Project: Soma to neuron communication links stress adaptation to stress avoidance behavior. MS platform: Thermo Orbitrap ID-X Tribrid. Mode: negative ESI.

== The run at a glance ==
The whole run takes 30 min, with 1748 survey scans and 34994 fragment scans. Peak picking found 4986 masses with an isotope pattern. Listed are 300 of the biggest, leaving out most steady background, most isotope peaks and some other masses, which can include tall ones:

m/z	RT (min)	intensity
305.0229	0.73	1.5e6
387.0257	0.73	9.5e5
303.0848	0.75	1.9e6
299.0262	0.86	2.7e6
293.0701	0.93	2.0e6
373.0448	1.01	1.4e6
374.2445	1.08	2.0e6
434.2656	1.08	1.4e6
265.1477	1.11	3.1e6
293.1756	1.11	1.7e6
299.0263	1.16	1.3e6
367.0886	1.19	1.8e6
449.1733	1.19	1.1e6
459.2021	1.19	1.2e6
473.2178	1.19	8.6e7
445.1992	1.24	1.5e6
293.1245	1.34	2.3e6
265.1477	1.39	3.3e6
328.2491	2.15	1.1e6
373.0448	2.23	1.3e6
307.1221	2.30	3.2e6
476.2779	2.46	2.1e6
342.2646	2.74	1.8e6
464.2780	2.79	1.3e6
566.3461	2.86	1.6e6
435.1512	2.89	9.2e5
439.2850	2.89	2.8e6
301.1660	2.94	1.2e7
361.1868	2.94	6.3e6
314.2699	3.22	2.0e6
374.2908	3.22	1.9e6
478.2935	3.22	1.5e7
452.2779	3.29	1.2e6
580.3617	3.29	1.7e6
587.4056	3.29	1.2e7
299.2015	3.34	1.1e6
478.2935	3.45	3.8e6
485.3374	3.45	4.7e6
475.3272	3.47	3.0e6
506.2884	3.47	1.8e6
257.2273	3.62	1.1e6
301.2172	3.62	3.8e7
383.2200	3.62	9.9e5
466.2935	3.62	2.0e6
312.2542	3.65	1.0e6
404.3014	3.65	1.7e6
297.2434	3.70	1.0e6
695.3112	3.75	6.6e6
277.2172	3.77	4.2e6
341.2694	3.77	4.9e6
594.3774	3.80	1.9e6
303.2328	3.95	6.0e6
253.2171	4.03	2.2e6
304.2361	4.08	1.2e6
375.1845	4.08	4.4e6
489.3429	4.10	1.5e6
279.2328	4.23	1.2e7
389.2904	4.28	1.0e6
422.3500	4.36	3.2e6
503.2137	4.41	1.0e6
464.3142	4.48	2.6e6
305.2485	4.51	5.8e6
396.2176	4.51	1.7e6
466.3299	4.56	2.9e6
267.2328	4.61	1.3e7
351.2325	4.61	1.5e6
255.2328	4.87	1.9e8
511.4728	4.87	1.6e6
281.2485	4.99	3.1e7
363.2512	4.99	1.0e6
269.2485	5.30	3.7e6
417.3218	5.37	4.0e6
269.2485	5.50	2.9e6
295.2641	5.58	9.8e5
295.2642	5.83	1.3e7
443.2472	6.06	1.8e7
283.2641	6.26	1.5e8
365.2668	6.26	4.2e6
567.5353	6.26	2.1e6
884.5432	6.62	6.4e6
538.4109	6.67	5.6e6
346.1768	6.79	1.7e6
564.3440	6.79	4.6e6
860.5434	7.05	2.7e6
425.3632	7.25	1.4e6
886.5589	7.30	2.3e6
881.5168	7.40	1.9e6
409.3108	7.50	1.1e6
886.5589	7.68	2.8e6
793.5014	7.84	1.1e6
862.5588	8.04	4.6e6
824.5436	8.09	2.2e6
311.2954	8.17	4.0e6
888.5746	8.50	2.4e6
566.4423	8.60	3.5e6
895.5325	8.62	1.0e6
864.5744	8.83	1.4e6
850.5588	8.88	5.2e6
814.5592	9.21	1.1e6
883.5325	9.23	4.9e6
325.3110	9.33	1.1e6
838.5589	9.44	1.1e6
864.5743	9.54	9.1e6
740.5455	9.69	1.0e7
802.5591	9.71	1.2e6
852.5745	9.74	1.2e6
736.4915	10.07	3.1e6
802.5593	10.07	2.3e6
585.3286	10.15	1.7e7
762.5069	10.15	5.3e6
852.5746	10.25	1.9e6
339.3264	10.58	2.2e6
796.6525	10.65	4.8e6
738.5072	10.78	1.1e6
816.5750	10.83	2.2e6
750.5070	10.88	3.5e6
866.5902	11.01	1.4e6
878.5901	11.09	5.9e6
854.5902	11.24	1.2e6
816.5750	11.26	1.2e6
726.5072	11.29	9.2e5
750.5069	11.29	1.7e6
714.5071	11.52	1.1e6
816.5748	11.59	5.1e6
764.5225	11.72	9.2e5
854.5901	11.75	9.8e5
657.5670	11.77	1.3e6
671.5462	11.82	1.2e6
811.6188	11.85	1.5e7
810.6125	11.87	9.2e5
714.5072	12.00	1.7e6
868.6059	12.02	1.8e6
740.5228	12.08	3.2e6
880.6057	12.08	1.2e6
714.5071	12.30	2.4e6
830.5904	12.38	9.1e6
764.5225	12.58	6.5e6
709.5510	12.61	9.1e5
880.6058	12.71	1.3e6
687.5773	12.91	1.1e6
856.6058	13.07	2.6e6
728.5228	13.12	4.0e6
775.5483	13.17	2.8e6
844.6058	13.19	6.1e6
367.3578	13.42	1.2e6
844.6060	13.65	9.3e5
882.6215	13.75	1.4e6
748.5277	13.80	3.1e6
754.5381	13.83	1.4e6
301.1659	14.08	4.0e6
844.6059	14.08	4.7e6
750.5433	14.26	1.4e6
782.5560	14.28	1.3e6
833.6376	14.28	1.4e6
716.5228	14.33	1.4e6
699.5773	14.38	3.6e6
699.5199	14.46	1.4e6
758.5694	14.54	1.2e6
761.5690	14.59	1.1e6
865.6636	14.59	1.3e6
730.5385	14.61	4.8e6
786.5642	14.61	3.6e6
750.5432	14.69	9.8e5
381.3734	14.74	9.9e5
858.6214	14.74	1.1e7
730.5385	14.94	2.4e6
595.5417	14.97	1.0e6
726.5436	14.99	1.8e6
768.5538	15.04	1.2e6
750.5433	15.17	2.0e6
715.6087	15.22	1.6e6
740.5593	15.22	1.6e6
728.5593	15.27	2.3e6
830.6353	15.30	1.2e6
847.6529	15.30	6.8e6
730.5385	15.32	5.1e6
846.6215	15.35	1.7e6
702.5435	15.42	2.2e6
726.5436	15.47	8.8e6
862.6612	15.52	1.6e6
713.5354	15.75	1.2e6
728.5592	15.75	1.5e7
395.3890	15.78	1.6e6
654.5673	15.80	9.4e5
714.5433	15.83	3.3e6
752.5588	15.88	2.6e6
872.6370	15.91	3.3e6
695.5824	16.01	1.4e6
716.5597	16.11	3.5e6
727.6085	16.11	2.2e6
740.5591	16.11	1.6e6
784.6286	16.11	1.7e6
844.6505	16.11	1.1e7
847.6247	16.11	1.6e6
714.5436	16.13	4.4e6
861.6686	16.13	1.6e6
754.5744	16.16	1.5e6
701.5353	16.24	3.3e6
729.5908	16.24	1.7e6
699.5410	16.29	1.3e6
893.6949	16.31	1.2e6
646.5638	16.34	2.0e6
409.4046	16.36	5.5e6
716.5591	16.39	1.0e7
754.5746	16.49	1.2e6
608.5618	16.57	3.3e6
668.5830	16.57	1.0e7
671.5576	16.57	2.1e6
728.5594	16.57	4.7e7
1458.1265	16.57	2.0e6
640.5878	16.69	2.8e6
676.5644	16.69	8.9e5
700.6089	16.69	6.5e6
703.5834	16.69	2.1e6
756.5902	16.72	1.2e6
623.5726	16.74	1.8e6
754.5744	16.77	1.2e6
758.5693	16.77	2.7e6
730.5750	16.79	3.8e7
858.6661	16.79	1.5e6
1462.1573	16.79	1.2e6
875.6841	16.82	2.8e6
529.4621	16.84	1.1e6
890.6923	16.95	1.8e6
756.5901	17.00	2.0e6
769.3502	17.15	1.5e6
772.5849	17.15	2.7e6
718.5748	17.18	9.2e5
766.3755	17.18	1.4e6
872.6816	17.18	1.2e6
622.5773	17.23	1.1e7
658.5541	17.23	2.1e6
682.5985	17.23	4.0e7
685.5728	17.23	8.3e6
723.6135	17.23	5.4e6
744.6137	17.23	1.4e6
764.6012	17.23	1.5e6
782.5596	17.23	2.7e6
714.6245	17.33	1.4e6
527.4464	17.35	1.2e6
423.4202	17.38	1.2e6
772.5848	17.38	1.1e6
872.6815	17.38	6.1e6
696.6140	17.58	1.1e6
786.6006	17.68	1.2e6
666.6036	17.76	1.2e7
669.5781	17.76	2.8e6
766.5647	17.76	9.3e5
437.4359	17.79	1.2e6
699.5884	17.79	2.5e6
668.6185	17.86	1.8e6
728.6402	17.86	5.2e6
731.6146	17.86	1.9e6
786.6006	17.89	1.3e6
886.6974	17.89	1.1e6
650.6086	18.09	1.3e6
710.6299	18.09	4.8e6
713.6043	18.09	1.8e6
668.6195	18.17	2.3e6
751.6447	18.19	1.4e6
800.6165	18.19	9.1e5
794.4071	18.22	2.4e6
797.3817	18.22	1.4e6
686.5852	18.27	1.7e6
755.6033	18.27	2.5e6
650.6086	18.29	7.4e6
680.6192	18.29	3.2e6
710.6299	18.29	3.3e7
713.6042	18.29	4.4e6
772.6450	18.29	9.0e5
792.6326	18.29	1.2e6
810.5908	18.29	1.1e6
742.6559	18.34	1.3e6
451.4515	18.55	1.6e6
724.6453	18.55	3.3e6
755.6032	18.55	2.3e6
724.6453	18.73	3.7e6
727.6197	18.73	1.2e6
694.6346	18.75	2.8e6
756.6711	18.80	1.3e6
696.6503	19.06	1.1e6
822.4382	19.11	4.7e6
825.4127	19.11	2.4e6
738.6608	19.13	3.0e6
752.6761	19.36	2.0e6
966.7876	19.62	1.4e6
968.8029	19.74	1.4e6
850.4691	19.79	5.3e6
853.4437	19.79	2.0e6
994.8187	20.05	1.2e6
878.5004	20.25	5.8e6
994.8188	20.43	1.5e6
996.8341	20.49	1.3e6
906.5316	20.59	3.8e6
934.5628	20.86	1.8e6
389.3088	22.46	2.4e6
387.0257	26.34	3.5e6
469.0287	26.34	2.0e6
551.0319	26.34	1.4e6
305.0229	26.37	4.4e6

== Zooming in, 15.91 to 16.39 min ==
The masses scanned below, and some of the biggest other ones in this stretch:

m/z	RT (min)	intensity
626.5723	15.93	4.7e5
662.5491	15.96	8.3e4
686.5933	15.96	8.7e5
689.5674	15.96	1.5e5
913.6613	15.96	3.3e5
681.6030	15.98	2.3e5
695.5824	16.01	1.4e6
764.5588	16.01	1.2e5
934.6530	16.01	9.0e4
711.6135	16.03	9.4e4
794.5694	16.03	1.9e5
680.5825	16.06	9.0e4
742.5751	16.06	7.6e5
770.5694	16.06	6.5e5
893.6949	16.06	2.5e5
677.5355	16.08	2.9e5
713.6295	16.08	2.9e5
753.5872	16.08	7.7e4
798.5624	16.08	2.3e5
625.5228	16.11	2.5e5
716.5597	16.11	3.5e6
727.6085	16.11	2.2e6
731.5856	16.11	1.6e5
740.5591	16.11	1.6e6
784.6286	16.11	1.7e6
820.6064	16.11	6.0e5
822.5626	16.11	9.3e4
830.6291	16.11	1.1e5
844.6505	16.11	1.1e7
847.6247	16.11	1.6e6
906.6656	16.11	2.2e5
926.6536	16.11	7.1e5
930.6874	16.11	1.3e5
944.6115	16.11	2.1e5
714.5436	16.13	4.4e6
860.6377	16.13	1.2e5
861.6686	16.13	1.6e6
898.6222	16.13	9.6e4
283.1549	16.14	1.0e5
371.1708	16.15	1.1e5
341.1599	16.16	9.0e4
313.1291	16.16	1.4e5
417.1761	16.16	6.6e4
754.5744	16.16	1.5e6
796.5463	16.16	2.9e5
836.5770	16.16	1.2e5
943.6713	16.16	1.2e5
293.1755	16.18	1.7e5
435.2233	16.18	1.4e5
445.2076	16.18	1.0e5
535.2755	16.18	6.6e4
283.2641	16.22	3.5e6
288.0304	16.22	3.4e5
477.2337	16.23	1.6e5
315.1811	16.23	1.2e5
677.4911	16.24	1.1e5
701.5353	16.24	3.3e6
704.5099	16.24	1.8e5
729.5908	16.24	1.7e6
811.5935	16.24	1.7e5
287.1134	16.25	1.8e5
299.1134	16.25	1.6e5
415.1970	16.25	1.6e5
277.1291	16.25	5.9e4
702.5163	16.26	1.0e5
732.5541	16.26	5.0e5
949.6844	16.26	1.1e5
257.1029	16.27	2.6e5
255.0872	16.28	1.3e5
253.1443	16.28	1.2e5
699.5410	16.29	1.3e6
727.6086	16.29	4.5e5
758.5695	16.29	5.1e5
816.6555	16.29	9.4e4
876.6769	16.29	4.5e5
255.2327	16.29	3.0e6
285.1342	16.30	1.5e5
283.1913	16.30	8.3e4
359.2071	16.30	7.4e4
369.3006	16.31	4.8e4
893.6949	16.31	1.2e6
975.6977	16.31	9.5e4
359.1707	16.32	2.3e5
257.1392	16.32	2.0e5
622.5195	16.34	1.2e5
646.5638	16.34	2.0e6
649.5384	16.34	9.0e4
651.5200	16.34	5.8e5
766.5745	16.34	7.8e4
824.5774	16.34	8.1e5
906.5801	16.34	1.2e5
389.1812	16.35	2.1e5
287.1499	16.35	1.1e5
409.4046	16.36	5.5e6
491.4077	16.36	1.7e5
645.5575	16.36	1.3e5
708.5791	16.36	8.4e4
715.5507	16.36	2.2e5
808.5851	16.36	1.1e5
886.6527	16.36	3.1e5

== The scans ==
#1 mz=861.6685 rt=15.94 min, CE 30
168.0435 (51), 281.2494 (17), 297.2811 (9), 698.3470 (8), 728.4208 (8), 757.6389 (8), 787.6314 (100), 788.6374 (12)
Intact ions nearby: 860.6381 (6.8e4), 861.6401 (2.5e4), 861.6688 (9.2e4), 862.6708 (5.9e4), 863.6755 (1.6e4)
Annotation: Lipid SM 40:1;O3 (C45H91N2O7P, [M+CH3COO]-); chains and positions are not fixed. (p = 0.94).
Assigned peaks: 168.0435 C4H11NO4P-; 281.2494 C18H33O2-; 787.6314 C44H88N2O7P- loss of C3H6O2

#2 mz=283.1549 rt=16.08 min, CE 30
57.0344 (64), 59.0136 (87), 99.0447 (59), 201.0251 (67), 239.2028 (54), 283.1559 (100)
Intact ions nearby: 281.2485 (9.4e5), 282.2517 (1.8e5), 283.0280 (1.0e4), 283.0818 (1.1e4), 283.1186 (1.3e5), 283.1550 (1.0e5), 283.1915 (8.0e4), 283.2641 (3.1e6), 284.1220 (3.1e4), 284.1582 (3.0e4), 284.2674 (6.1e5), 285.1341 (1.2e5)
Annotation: Composition C15H23O5-; not identified further. A better scan would help confirm this. (p = 0.97) The spectrum may be mixed.
Assigned peaks: 57.0344 C3H5O-; 59.0136 C2H3O2-; 99.0447 C5H7O2-; 283.1559 C15H23O5- (precursor)

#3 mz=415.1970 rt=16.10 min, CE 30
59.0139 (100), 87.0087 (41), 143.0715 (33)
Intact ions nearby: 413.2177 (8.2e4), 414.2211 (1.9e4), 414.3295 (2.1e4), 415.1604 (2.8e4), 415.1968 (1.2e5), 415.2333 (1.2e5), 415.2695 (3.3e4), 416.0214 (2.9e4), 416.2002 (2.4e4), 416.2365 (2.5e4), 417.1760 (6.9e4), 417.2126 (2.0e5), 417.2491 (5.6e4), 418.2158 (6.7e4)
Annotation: Best ion formula, uncertain: C20H31O9-. (p = 0.71) The spectrum may be mixed.
Assigned peaks: 59.0139 C2H3O2-; 87.0087 C3H3O3-; 143.0715 C7H11O3-

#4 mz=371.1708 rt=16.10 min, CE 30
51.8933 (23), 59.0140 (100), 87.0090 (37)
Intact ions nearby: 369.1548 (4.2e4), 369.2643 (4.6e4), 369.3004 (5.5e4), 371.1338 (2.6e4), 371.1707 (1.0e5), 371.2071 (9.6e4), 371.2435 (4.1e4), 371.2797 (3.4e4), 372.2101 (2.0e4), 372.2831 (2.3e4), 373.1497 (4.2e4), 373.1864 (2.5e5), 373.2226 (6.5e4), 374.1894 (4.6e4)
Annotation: Best ion formula, uncertain: C18H27O8-. (p = 0.90) The spectrum may be mixed.
Assigned peaks: 59.0140 C2H3O2-; 87.0090 C3H3O3-

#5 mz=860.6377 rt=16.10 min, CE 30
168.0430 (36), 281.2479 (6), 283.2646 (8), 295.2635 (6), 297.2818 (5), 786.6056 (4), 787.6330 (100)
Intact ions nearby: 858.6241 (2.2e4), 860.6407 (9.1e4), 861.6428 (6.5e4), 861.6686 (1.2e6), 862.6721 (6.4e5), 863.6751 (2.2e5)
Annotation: Likely formula C45H88NO8P ([M+CH3COO]-, ion C47H91NO10P-).

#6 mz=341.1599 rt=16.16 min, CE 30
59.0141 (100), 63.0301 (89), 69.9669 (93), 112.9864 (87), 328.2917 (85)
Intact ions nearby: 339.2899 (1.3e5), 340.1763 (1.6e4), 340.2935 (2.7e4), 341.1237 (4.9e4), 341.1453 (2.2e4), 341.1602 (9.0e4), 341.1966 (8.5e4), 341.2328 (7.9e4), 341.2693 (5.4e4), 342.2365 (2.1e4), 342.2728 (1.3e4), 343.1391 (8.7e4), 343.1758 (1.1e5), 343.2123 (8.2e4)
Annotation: Best ion formula, uncertain: C17H25O7-. A better scan would help confirm this. Some main peaks are unassigned, so the spectrum may be mixed. The spectrum may be mixed.

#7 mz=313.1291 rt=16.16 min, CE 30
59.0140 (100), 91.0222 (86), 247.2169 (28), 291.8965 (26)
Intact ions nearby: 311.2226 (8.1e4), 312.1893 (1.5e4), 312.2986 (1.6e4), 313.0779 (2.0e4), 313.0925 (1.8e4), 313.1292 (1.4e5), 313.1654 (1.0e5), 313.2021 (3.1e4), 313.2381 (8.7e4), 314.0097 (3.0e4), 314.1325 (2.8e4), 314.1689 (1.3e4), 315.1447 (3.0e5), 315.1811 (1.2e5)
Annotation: Composition C15H21O7-; not identified further. Another ion of the same compound would help confirm this. The spectrum may be mixed.

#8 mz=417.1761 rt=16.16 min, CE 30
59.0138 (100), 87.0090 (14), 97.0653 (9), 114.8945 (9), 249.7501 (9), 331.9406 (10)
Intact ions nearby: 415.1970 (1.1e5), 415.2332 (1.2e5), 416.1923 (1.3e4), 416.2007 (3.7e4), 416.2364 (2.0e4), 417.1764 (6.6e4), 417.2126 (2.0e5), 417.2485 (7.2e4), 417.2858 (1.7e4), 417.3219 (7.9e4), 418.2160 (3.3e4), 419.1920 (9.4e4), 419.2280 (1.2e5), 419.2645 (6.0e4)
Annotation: Best ion formula, uncertain: C19H29O10-. A better scan would help confirm this. (p = 0.89) The spectrum may be mixed.
Assigned peaks: 59.0138 C2H3O2-; 87.0090 C3H3O3-; 97.0653 C6H9O-

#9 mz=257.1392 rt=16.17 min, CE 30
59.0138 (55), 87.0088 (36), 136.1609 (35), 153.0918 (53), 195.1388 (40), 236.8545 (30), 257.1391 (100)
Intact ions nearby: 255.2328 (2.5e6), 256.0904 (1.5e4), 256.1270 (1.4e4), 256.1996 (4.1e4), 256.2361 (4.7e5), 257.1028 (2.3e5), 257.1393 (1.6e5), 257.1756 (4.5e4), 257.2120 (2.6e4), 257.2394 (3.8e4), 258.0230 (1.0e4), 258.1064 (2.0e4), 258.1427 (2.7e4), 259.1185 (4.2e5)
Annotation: Best ion formula, uncertain: C13H21O5-. (p = 0.81) The spectrum may be mixed.
Assigned peaks: 59.0138 C2H3O2-; 87.0088 C3H3O3-; 153.0918 C9H13O2-; 195.1388 C12H19O2- loss of CH2O3; 257.1391 C13H21O5- (precursor)

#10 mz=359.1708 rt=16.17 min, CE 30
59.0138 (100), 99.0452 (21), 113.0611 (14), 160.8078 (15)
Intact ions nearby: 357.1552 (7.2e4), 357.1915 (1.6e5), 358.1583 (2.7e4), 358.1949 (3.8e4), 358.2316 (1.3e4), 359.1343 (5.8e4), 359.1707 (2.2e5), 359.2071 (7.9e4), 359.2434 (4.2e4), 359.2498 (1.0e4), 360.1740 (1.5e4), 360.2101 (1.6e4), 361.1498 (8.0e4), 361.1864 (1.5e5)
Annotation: Best ion formula, uncertain: C17H27O8-. (p = 0.80).
Assigned peaks: 59.0138 C2H3O2-; 99.0452 C5H7O2-; 113.0611 C6H9O2-

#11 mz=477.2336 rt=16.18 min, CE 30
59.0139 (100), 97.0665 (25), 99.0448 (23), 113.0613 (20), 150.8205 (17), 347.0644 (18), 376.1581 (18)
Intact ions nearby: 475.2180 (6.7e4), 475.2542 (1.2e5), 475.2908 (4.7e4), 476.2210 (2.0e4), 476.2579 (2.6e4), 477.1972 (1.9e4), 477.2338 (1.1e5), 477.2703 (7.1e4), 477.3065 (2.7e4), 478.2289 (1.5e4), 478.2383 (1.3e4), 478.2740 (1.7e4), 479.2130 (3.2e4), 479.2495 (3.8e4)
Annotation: Best ion formula, uncertain: C22H37O11-. (p = 0.62) The spectrum may be mixed.
Assigned peaks: 59.0139 C2H3O2-; 97.0665 C6H9O-; 99.0448 C5H7O2-; 113.0613 C6H9O2-

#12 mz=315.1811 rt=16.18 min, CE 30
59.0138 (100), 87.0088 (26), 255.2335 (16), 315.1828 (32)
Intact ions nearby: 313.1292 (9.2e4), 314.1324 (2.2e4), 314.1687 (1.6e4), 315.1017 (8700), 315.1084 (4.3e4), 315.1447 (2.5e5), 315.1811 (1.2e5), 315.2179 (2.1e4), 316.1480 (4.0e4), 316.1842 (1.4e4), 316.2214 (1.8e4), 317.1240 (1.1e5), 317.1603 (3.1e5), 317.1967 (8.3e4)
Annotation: Best ion formula, uncertain: C16H27O6-. (p = 0.66) The spectrum may be mixed.
Assigned peaks: 59.0138 C2H3O2-; 87.0088 C3H3O3-; 315.1828 C16H27O6- (precursor)

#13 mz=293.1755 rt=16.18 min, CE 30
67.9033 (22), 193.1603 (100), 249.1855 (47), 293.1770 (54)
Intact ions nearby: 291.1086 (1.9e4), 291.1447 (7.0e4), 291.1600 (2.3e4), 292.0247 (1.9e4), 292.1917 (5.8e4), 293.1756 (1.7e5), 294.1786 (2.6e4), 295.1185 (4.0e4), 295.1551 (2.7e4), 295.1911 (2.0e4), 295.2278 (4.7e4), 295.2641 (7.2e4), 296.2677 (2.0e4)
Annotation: Likely formula C17H26O4 ([M-H]-, ion C17H25O4-). (p = 0.75).
Assigned peaks: 193.1603 C13H21O-; 249.1855 C16H25O2- loss of CO2; 293.1770 C17H25O4- (precursor)

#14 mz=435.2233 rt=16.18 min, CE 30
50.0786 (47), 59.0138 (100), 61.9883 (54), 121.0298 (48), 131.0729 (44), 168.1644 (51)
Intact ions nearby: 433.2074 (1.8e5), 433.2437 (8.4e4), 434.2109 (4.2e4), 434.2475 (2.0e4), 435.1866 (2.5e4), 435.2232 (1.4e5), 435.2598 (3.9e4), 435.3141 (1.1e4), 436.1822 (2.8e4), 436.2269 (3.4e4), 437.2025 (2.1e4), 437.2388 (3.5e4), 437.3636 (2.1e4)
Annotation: Composition C20H35O10-; not identified further. A better scan would help confirm this. Some main peaks are unassigned, so the spectrum may be mixed.

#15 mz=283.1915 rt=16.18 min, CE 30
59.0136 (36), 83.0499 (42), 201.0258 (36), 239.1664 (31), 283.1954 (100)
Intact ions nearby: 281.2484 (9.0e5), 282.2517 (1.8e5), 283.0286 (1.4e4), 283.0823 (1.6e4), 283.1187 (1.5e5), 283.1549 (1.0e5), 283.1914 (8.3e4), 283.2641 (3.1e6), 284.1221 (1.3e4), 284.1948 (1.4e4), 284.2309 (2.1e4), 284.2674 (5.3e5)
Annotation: Best ion formula, uncertain: C16H27O4-. (p = 0.82) The spectrum may be mixed.
Assigned peaks: 59.0136 C2H3O2-; 83.0499 C5H7O-

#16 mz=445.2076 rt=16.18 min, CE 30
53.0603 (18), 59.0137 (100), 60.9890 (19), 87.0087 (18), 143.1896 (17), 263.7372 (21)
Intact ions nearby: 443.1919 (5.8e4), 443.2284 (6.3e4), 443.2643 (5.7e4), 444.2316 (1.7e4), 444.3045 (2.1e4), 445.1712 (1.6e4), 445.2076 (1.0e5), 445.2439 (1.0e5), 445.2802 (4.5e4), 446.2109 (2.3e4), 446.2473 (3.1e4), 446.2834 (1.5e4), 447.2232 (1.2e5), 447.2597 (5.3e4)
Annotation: Best ion formula, uncertain: C21H33O10-. A better scan would help confirm this. (p = 0.79) The spectrum may be mixed.
Assigned peaks: 59.0137 C2H3O2-; 87.0087 C3H3O3-

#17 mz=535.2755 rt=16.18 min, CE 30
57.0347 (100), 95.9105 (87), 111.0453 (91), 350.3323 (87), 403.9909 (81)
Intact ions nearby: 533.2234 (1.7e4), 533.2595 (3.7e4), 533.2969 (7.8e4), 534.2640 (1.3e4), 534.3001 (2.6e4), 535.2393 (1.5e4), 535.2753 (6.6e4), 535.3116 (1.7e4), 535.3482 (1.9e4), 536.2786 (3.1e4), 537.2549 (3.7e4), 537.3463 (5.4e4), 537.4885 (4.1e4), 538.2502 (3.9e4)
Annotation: Best ion formula, uncertain: C25H43O12-. Another ion of the same compound would help confirm this. Some main peaks are unassigned, so the spectrum may be mixed.

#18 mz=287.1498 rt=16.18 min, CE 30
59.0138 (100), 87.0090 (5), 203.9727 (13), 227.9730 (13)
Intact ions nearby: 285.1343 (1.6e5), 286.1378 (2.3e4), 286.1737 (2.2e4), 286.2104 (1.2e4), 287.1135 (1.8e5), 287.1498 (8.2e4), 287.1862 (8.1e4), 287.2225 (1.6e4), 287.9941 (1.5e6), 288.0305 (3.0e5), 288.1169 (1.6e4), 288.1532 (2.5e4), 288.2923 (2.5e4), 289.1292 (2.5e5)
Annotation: Best ion formula, uncertain: C14H23O6-. (p = 0.57) The spectrum may be mixed.
Assigned peaks: 59.0138 C2H3O2-; 87.0090 C3H3O3-

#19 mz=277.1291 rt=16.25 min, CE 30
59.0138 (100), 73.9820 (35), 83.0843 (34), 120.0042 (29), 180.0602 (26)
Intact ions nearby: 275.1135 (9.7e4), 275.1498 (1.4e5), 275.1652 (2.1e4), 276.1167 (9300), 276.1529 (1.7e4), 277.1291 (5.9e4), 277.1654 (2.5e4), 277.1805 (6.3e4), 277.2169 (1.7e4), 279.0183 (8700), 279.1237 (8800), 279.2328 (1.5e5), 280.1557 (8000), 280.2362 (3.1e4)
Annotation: Composition C12H21O7-; not identified further. Another ion of the same compound would help confirm this. The spectrum may be mixed.

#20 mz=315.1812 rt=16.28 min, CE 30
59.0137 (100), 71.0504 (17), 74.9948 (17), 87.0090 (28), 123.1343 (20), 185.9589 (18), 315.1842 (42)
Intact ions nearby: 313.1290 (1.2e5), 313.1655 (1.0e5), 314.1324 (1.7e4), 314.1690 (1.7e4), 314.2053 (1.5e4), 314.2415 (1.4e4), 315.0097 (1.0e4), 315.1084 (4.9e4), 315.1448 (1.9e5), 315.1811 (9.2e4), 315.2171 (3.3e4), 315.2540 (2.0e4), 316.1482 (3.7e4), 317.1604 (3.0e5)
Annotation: Best ion formula, uncertain: C16H27O6-. (p = 0.69) The spectrum may be mixed.
Assigned peaks: 59.0137 C2H3O2-; 71.0504 C4H7O-; 87.0090 C3H3O3-; 315.1842 C16H27O6- (precursor)

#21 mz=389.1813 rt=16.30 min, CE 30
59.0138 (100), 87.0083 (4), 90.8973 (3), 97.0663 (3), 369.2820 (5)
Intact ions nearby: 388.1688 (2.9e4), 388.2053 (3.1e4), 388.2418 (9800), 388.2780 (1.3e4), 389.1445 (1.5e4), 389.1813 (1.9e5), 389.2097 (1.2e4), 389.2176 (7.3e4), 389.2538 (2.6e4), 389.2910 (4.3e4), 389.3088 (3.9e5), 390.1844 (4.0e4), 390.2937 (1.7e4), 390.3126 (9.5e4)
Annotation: Best ion formula, uncertain: C18H29O9-. (p = 0.67) The spectrum may be mixed.
Assigned peaks: 59.0138 C2H3O2-

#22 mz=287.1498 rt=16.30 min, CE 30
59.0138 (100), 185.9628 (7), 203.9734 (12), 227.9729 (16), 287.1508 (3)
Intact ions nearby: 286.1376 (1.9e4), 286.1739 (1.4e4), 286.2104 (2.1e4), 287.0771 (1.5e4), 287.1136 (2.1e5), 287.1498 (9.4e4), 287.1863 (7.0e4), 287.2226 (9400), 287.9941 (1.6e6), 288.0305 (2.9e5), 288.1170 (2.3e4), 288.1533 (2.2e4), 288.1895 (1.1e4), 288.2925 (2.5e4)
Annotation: Best ion formula, uncertain: C14H23O6-. (p = 0.57) The spectrum may be mixed.
Assigned peaks: 59.0138 C2H3O2-; 287.1508 C14H23O6- (precursor)

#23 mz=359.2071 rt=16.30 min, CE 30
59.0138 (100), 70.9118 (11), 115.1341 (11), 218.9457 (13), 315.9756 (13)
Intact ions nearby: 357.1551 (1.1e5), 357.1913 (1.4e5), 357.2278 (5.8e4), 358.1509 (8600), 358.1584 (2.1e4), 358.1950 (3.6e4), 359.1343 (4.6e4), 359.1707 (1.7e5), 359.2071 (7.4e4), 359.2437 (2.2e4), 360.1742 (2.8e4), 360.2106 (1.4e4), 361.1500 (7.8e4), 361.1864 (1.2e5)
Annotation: Best ion formula, uncertain: C18H31O7-. (p = 0.86) The spectrum may be mixed.
Assigned peaks: 59.0138 C2H3O2-

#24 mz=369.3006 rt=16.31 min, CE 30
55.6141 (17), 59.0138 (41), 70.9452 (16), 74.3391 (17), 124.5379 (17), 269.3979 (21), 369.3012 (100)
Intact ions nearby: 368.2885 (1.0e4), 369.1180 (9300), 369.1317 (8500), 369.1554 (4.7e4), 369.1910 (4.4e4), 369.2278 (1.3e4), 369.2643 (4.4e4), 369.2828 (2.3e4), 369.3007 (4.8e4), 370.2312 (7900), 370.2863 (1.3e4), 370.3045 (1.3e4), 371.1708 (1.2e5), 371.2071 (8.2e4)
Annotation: Composition C22H41O4-; not identified further. A better scan would help confirm this. The spectrum may be mixed.

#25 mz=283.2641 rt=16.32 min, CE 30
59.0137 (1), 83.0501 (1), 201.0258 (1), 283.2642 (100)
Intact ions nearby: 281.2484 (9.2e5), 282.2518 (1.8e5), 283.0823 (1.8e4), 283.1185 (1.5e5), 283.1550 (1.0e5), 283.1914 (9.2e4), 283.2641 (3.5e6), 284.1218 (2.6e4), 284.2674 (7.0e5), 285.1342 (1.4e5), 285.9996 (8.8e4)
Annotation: Best ion formula, uncertain: C18H35O2-. (p = 0.85).
Assigned peaks: 59.0137 C2H3O2-; 83.0501 C5H7O-; 283.2642 C18H35O2- (precursor)

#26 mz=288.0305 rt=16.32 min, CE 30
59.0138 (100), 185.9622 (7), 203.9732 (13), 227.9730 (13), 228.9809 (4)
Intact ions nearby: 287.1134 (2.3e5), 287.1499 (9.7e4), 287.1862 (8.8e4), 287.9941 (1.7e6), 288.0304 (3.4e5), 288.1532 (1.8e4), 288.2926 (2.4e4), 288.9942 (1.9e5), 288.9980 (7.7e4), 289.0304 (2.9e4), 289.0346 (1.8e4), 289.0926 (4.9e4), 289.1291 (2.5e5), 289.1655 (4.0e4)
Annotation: Tentative formulas, best first: C11H12Cl2N3O2- 0.22. The spectrum may be mixed.

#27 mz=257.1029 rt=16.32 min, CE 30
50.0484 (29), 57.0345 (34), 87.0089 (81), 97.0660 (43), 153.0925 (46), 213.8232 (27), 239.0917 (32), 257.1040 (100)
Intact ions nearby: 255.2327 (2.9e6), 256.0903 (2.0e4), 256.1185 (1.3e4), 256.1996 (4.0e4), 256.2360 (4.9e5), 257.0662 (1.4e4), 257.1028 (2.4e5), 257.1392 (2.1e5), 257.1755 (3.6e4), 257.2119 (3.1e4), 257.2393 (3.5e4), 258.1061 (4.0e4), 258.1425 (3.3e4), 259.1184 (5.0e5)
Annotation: Best ion formula, uncertain: C12H17O6-. (p = 0.87) The spectrum may be mixed.
Assigned peaks: 57.0345 C3H5O-; 87.0089 C3H3O3-; 97.0660 C6H9O-; 153.0925 C9H13O2-; 239.0917 C12H15O5- loss of H2O; 257.1040 C12H17O6- (precursor)
Chance of each structure for C12H18O6 [M-H]-: C=CC(=O)OOC(=O)C(C)=CC(O)(O)C(C)(C)C, p=0.09; 2,6-diacetyl-3-methylheptanedioic acid, CC(=O)C(CCC(C)C(C(C)=O)C(=O)O)C(=O)O, p=0.05; CC(C)C1(CCC(=O)C(=O)O)C=CC(C)(O)OO1 (in silico), p=0.04; none of these, p=0.82

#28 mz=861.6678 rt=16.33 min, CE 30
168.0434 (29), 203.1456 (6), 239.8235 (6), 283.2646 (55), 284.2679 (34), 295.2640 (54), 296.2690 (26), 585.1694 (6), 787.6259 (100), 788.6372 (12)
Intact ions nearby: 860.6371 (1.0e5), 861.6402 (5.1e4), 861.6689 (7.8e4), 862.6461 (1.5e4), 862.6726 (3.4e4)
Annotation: Composition C47H94N2O9P-; not identified further.

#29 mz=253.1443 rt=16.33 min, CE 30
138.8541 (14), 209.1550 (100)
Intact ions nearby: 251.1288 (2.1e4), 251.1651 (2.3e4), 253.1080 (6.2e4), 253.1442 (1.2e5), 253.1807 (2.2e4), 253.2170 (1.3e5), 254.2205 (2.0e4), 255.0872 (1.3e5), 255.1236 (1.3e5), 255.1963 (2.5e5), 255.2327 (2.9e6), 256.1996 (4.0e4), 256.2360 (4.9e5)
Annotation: Likely formula C14H22O4 ([M-H]-, ion C14H21O4-). A better scan would help confirm this. (p = 0.72) The spectrum may be mixed.
Assigned peaks: 209.1550 C13H21O2- loss of CO2
Chance of each structure for C14H22O4 [M-H]-: C=C1C(=O)OC(CCCCCCCC)C1C(=O)O, p=0.23; 4-methyl-2-octyl-5-oxo-2H-furan-3-carboxylic acid, CCCCCCCCC1OC(=O)C(C)=C1C(=O)O, p=0.03; none of these, p=0.74

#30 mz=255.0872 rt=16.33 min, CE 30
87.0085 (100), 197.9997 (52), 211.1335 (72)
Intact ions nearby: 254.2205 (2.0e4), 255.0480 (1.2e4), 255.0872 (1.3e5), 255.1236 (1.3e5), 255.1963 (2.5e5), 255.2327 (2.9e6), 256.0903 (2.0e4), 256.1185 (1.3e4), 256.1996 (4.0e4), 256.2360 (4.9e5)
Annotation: Best ion formula, uncertain: C12H15O6-. The spectrum may be mixed.

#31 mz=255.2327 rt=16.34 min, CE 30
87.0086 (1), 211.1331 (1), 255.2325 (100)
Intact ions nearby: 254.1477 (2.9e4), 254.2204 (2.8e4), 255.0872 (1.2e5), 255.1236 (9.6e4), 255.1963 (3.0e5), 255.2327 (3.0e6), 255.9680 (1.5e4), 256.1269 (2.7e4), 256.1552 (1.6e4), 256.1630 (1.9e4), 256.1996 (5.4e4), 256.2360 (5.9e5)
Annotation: Best ion formula, uncertain: C16H31O2-. A better scan would help confirm this.

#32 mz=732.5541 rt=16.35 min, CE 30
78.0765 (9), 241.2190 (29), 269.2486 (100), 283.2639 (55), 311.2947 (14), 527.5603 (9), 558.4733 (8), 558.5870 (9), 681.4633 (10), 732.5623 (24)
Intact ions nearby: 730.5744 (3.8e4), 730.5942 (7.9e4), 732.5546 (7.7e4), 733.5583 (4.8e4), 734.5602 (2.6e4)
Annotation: Likely formula C40H80NO8P ([M-H]-, ion C40H79NO8P-). (p = 0.97).
Assigned peaks: 269.2486 C17H33O2-; 283.2639 C18H35O2-; 311.2947 C20H39O2-; 732.5623 C40H79NO8P- (precursor)

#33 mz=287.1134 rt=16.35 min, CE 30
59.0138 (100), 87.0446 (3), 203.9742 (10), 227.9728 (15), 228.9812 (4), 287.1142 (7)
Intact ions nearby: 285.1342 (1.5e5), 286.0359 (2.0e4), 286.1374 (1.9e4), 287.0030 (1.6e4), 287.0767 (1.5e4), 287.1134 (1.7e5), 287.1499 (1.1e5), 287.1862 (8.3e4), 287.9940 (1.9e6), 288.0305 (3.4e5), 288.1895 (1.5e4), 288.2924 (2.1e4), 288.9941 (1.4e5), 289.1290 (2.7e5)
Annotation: Best ion formula, uncertain: C13H19O7-. (p = 0.56) The spectrum may be mixed.
Assigned peaks: 59.0138 C2H3O2-; 287.1142 C13H19O7- (precursor)

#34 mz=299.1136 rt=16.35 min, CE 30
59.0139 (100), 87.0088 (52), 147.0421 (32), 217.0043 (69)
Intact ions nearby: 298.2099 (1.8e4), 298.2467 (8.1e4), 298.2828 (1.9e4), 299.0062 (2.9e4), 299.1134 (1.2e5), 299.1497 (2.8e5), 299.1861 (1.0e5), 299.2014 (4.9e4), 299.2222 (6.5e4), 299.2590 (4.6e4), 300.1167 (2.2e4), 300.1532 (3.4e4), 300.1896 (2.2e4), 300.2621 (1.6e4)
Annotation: Composition C14H19O7-; not identified further. A better scan would help confirm this. (p = 0.93) The spectrum may be mixed.
Assigned peaks: 59.0139 C2H3O2-; 87.0088 C3H3O3-

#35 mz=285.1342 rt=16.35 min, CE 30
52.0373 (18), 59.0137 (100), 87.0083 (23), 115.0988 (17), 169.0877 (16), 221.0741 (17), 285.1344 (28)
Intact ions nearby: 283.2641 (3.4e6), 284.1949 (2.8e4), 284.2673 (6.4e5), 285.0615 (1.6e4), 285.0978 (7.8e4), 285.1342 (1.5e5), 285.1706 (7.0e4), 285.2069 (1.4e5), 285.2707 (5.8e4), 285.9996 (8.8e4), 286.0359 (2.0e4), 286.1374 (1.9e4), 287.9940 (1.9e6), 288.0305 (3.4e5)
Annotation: Best ion formula, uncertain: C14H21O6-. (p = 0.65) The spectrum may be mixed.
Assigned peaks: 59.0137 C2H3O2-; 87.0083 C3H3O3-; 169.0877 C9H13O3-; 285.1344 C14H21O6- (precursor)

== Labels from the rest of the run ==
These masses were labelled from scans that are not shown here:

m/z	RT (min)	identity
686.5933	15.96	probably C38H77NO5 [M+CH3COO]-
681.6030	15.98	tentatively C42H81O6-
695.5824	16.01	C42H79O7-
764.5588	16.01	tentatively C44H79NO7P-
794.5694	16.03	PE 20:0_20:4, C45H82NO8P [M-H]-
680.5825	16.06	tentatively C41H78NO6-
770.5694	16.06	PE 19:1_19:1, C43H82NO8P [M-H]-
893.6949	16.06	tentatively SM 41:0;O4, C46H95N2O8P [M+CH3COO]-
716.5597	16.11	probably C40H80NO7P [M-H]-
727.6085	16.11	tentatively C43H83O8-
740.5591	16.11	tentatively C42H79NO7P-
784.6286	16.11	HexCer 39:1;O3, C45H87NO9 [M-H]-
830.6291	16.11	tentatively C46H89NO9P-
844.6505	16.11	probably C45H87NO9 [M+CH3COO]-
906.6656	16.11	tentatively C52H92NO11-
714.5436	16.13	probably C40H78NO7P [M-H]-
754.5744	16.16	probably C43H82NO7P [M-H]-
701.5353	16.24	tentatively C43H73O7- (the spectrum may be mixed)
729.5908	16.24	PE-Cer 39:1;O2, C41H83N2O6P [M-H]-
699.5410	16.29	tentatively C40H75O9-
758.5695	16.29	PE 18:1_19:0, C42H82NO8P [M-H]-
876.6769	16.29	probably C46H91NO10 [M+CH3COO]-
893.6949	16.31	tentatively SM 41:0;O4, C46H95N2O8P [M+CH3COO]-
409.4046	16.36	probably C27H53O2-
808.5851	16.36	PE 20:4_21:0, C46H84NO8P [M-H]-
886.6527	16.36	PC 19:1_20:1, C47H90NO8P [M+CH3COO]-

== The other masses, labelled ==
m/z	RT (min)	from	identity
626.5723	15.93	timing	probably [M-H]- of the molecule that gives 686.5933 (C38H77NO5)
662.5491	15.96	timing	probably [M+Cl]- of the molecule that gives 686.5933 (C38H77NO5)
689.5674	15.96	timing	probably [M+NO3]- of the molecule that gives 686.5933 (C38H77NO5)
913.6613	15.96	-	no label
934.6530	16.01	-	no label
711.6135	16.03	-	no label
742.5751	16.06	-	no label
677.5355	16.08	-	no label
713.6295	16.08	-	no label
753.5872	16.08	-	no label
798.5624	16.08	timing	probably [M-H+CH3COONa]- of the molecule that gives 716.5597 (C40H80NO7P)
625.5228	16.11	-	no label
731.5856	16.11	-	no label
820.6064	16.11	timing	probably [M+Cl]- of the molecule that gives 784.6286 (HexCer 39:1;O3)
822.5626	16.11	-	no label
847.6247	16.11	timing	probably [M+NO3]- of the molecule that gives 784.6286 (HexCer 39:1;O3)
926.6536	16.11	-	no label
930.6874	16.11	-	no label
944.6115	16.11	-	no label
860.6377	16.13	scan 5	probably C45H88NO8P [M+CH3COO]-
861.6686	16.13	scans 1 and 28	SM 40:1;O3, C45H91N2O7P [M+CH3COO]-
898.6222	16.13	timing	probably [M+CF3COO]- of the molecule that gives 784.6286 (HexCer 39:1;O3)
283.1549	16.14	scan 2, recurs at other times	probably C15H23O5- (the spectrum may be mixed) (perhaps background, or a peak's tail)
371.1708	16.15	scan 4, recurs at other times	tentatively C18H27O8- (the spectrum may be mixed) (perhaps background, or a peak's tail)
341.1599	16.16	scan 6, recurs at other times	tentatively C17H25O7- (the spectrum may be mixed) (perhaps background, or a peak's tail)
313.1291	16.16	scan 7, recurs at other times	probably C15H21O7- (the spectrum may be mixed) (perhaps background, or a peak's tail)
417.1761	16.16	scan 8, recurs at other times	tentatively C19H29O10- (the spectrum may be mixed) (perhaps background, or a peak's tail)
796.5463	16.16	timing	probably [M-H+CH3COONa]- of the molecule that gives 714.5436 (C40H78NO7P)
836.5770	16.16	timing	probably [M-H+CH3COONa]- of the molecule that gives 754.5744 (C43H82NO7P)
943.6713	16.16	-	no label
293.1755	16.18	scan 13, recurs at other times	probably C17H26O4 [M-H]- (perhaps background, or a peak's tail)
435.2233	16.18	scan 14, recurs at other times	probably C20H35O10- (the spectrum may be mixed) (perhaps background, or a peak's tail)
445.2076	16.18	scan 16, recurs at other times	tentatively C21H33O10- (the spectrum may be mixed) (perhaps background, or a peak's tail)
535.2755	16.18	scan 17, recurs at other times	tentatively C25H43O12- (the spectrum may be mixed) (perhaps background, or a peak's tail)
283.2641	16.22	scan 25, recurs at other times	tentatively C18H35O2- (perhaps background, or a peak's tail)
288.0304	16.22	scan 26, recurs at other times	no label (perhaps background, or a peak's tail)
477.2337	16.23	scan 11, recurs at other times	tentatively C22H37O11- (the spectrum may be mixed) (perhaps background, or a peak's tail)
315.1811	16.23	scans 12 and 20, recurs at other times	tentatively C16H27O6- (the spectrum may be mixed) (perhaps background, or a peak's tail)
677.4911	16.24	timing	probably [M+Cl]- of the molecule that gives 701.5353 (tentatively C41H70O5)
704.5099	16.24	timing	probably [M+NO3]- of the molecule that gives 701.5353 (tentatively C41H70O5)
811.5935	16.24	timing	probably [M-H+CH3COONa]- of the molecule that gives 729.5908 (PE-Cer 39:1;O2)
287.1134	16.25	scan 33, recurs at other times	tentatively C13H19O7- (the spectrum may be mixed) (perhaps background, or a peak's tail)
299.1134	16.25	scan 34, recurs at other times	probably C14H19O7- (the spectrum may be mixed) (perhaps background, or a peak's tail)
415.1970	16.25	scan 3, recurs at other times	tentatively C20H31O9- (the spectrum may be mixed) (perhaps background, or a peak's tail)
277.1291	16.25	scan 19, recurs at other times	probably C12H21O7- (the spectrum may be mixed) (perhaps background, or a peak's tail)
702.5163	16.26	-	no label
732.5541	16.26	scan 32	probably C40H80NO8P [M-H]-
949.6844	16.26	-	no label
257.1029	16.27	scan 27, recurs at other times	tentatively C12H17O6- (the spectrum may be mixed) (perhaps background, or a peak's tail)
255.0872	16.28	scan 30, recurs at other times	tentatively C12H15O6- (the spectrum may be mixed) (perhaps background, or a peak's tail)
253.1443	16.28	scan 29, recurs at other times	probably C14H22O4 [M-H]- (the spectrum may be mixed) (perhaps background, or a peak's tail)
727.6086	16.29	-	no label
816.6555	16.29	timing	probably [M-H]- of the molecule that gives 876.6769 (C46H91NO10)
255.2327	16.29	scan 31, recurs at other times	tentatively C16H31O2- (perhaps background, or a peak's tail)
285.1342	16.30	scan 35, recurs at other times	tentatively C14H21O6- (the spectrum may be mixed) (perhaps background, or a peak's tail)
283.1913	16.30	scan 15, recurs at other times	tentatively C16H27O4- (the spectrum may be mixed) (perhaps background, or a peak's tail)
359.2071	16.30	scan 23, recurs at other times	tentatively C18H31O7- (the spectrum may be mixed) (perhaps background, or a peak's tail)
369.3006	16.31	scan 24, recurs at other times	probably C22H41O4- (the spectrum may be mixed) (perhaps background, or a peak's tail)
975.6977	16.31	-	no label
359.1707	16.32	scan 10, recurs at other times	tentatively C17H27O8- (perhaps background, or a peak's tail)
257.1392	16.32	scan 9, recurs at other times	tentatively C13H21O5- (the spectrum may be mixed) (perhaps background, or a peak's tail)
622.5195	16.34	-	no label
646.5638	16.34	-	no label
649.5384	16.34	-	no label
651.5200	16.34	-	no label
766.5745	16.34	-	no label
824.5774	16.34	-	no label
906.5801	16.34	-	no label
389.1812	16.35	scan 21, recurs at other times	tentatively C18H29O9- (the spectrum may be mixed) (perhaps background, or a peak's tail)
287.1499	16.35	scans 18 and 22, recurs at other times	tentatively C14H23O6- (the spectrum may be mixed) (perhaps background, or a peak's tail)
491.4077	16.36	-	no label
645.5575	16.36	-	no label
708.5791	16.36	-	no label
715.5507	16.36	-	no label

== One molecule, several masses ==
- At 15.96 min, 4 masses probably come from one molecule, C38H77NO5: 686.5933 [M+CH3COO]-, 626.5723 [M-H]-, 662.5491 [M+Cl]- and 689.5674 [M+NO3]-.
- At 16.11 min, 4 masses probably come from one molecule, HexCer 39:1;O3 (C45H87NO9): 784.6286 [M-H]-, 820.6064 [M+Cl]-, 847.6247 [M+NO3]- and 898.6222 [M+CF3COO]-.
- At 16.11 min, 2 masses probably come from one molecule, C40H80NO7P: 716.5597 [M-H]- and 798.5624 [M-H+CH3COONa]-.
- At 16.13 min, 2 masses probably come from one molecule, C40H78NO7P: 714.5436 [M-H]- and 796.5463 [M-H+CH3COONa]-.
- At 16.16 min, 2 masses probably come from one molecule, C43H82NO7P: 754.5744 [M-H]- and 836.5770 [M-H+CH3COONa]-.
- At 16.24 min, 2 masses probably come from one molecule, PE-Cer 39:1;O2 (C41H83N2O6P): 729.5908 [M-H]- and 811.5935 [M-H+CH3COONa]-.
- At 16.24 min, 3 masses probably come from one molecule, C41H70O5: 701.5353 [M+CH3COO]-, 677.4911 [M+Cl]- and 704.5099 [M+NO3]-.
- At 16.29 min, 2 masses probably come from one molecule, C46H91NO10: 876.6769 [M+CH3COO]- and 816.6555 [M-H]-.